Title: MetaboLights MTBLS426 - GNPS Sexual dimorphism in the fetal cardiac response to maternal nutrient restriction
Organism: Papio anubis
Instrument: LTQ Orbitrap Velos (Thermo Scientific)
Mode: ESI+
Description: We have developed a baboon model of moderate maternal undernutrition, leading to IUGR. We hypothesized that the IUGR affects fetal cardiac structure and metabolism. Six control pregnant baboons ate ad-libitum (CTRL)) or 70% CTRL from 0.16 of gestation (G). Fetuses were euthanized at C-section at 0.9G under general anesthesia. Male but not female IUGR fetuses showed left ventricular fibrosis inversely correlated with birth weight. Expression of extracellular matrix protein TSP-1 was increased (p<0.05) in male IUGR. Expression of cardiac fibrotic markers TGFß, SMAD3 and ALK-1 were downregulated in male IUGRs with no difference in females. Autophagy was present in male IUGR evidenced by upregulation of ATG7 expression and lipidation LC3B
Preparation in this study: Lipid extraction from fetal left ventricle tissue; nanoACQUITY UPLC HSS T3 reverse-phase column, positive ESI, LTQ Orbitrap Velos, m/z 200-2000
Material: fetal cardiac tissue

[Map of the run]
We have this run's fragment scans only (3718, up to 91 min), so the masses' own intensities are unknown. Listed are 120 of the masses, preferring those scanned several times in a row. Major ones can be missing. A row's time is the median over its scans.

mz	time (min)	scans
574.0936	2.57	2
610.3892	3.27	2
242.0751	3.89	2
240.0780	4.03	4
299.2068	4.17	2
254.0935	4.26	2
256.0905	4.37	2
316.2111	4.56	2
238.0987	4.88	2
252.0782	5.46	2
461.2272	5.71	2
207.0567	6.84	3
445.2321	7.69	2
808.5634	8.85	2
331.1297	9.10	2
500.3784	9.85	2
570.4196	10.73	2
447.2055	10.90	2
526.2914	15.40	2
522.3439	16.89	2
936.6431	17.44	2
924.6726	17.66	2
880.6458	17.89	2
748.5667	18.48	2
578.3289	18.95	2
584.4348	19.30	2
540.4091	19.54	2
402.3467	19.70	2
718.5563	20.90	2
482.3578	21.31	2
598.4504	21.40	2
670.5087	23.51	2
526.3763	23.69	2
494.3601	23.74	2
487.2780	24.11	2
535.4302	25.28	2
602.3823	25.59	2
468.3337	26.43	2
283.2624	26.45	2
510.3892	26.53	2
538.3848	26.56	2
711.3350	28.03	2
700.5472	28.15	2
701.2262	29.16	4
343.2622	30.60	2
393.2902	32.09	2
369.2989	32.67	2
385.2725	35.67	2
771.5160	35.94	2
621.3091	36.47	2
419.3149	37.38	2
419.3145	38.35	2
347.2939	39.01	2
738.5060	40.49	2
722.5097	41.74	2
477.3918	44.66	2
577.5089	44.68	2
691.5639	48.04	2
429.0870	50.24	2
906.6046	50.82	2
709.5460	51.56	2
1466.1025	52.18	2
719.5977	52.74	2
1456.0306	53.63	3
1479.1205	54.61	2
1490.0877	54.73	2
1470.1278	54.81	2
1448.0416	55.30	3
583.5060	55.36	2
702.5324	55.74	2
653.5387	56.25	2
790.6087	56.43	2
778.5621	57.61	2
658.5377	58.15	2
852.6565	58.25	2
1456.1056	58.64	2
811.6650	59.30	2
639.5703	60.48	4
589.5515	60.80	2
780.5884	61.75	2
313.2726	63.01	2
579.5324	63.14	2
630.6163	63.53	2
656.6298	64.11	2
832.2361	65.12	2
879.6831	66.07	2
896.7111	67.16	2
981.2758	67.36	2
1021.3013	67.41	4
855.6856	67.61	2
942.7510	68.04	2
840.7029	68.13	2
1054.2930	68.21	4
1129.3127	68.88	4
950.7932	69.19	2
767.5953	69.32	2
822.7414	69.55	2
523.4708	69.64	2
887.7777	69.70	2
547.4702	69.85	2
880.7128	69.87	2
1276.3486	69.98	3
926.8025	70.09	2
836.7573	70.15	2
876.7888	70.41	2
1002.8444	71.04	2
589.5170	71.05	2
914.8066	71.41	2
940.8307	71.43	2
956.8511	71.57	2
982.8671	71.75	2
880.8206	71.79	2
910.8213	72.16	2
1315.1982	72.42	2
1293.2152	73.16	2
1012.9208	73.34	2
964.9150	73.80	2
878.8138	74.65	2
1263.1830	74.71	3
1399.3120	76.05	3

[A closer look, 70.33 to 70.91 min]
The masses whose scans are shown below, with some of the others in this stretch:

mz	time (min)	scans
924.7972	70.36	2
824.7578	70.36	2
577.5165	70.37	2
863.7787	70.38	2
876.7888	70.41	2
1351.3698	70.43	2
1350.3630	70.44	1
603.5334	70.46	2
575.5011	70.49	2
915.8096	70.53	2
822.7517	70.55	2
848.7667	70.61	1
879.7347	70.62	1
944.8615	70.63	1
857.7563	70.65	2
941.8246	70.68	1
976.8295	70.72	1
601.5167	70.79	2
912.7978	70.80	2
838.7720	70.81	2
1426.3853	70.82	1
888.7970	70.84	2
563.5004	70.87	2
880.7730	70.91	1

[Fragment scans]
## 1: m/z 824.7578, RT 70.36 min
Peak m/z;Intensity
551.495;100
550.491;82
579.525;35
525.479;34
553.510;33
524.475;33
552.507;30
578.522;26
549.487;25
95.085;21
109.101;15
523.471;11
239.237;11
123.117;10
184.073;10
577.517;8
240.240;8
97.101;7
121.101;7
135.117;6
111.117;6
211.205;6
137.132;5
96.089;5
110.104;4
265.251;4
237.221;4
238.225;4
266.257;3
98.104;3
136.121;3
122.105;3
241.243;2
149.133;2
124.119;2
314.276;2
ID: Tentative composition C51H100NO6+. The selected precursor is its M+2 isotope peak.

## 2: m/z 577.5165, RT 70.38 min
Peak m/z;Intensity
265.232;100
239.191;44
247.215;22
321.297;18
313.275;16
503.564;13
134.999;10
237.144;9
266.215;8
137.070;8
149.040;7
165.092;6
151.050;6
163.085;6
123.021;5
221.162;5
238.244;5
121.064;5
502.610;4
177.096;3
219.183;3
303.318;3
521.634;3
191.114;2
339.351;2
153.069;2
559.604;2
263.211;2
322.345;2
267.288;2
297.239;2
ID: Ion formula C37H69O4+; adduct and structure open. This scan alone may not settle the call. Much of the strong signal is not assigned to this ion.

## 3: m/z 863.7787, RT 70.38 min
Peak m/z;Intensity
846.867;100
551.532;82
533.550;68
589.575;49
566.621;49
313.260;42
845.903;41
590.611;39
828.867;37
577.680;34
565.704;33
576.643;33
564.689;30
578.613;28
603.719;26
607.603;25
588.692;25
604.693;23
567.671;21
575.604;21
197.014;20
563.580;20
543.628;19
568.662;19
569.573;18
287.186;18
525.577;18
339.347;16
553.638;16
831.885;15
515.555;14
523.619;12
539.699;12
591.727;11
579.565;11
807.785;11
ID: Tentative composition C53H103N2O6+. Another ion of the same compound would help confirm this.

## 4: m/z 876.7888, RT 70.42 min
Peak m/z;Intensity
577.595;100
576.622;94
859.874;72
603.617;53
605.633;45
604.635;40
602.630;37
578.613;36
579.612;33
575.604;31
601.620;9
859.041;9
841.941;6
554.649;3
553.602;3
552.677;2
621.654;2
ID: Tentative composition C55H104NO6+. The selected precursor is its M+2 isotope peak.

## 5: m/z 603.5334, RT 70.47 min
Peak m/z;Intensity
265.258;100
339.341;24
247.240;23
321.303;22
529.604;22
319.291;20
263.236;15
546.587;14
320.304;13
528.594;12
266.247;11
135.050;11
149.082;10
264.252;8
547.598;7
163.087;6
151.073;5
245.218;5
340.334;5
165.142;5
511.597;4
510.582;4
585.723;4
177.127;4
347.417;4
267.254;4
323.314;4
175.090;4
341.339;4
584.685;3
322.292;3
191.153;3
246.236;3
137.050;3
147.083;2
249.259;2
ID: Tentative composition C39H71O4+. Much of the strong signal is not assigned to this ion.

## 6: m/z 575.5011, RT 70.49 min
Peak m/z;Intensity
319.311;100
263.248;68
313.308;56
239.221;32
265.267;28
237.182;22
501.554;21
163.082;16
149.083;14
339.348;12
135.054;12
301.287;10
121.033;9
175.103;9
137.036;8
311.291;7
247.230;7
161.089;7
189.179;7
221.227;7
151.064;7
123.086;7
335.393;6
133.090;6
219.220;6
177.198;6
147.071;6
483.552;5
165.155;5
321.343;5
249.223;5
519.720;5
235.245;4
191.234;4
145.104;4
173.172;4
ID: Ion formula C37H67O4+; adduct and structure open. This scan alone may not settle the call. Much of the strong signal is not assigned to this ion.

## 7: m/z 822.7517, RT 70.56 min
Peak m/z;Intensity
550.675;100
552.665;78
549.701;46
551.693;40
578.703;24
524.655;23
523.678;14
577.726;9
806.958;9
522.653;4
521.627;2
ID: Ion formula C51H100NO6+; adduct and structure open. This scan alone may not settle the call.

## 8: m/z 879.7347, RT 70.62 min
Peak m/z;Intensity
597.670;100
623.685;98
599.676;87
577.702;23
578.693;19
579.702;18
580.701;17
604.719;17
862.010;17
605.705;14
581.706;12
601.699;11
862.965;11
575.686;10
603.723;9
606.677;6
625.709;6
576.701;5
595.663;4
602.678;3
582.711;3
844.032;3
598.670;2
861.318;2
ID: Tentative composition C55H100NaO6+. This scan alone may not settle the call.

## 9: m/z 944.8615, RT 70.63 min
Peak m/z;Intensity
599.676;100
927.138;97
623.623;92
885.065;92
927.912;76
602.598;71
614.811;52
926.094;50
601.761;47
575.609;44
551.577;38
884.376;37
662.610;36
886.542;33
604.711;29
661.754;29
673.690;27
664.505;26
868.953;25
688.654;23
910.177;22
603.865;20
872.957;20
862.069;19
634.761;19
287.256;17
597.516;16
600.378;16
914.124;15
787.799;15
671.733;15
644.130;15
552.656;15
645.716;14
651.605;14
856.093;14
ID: Tentative composition C60H114NO6+.

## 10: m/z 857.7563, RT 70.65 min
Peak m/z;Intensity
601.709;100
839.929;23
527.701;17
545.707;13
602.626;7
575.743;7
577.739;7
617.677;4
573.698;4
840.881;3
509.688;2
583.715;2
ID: Tentative composition C55H101O6+. This scan alone may not settle the call.

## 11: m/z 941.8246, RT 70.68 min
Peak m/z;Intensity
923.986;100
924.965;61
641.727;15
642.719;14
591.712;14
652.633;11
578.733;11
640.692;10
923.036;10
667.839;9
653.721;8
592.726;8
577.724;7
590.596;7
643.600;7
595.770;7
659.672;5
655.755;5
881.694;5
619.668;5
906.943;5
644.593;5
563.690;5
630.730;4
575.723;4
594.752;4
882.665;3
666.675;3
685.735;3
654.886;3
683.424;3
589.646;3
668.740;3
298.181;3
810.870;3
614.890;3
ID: Tentative composition C59H109N2O6+. Another ion of the same compound would help confirm this. Much of the strong signal is not assigned to this ion.

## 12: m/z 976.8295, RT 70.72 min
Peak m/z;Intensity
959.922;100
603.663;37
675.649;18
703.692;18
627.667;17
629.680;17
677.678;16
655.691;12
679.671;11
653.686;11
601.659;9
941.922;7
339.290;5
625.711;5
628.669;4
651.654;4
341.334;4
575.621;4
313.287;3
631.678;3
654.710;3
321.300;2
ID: Tentative composition C63H110NO6+.

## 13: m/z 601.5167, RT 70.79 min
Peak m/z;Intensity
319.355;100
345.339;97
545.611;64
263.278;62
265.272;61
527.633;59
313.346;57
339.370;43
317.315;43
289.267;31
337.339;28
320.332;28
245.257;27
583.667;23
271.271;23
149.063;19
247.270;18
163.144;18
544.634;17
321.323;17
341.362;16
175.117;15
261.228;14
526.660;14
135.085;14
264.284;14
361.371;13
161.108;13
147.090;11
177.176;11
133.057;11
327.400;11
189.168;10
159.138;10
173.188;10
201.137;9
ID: Tentative composition C39H69O4+. This scan alone may not settle the call. Much of the strong signal is not assigned to this ion.

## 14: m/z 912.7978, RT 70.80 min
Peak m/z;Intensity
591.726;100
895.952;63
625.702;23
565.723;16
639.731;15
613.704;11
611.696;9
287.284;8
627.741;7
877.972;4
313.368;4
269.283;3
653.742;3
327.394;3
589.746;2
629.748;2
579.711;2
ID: Tentative composition C58H106NO6+.

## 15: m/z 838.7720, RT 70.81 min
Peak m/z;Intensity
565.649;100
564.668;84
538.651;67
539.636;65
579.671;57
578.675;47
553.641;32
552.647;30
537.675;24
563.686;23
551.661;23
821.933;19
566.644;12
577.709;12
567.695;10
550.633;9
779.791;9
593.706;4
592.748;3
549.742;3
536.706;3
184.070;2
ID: Tentative composition C52H102NO6+. The selected precursor is its M+2 isotope peak.

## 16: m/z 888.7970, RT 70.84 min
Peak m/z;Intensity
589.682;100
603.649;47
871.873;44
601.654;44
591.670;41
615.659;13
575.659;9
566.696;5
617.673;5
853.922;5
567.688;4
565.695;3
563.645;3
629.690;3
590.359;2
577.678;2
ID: Ion formula C56H106NO6+; adduct and structure open. This scan alone may not settle the call.

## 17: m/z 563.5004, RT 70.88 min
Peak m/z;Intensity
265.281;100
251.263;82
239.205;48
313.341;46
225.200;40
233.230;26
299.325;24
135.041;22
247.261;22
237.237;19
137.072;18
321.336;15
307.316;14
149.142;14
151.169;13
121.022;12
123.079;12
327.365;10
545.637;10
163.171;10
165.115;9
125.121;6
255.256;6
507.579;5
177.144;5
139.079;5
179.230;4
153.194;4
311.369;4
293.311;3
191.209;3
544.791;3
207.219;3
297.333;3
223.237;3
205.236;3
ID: Ion formula C36H67O4+; adduct and structure open. This scan alone may not settle the call. Much of the strong signal is not assigned to this ion.

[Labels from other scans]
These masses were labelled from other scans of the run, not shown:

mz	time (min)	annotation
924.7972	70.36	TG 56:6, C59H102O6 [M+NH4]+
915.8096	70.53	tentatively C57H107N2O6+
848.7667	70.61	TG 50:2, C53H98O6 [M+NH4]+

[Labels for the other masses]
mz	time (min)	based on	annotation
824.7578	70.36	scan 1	perhaps an isotope peak of C51H100NO6+
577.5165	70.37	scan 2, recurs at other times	probably C37H69O4+ (the spectrum may be mixed) (perhaps background, or a peak's tail)
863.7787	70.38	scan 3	tentatively C53H103N2O6+
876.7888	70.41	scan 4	perhaps an isotope peak of C55H104NO6+
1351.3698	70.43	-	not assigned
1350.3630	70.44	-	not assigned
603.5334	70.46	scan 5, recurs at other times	tentatively C39H71O4+ (the spectrum may be mixed) (perhaps background, or a peak's tail)
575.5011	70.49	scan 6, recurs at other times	probably C37H67O4+ (the spectrum may be mixed) (perhaps background, or a peak's tail)
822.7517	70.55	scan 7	probably C51H100NO6+
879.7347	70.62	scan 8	tentatively C55H100NaO6+
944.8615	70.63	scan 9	tentatively C60H114NO6+
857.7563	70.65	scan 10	tentatively C55H101O6+
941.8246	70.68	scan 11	tentatively C59H109N2O6+ (the spectrum may be mixed)
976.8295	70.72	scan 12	tentatively C63H110NO6+
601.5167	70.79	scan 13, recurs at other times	tentatively C39H69O4+ (the spectrum may be mixed) (perhaps background, or a peak's tail)
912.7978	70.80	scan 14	tentatively C58H106NO6+
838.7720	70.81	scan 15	perhaps an isotope peak of C52H102NO6+
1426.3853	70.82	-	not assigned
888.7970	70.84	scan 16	probably C56H106NO6+
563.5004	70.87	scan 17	probably C36H67O4+ (the spectrum may be mixed)
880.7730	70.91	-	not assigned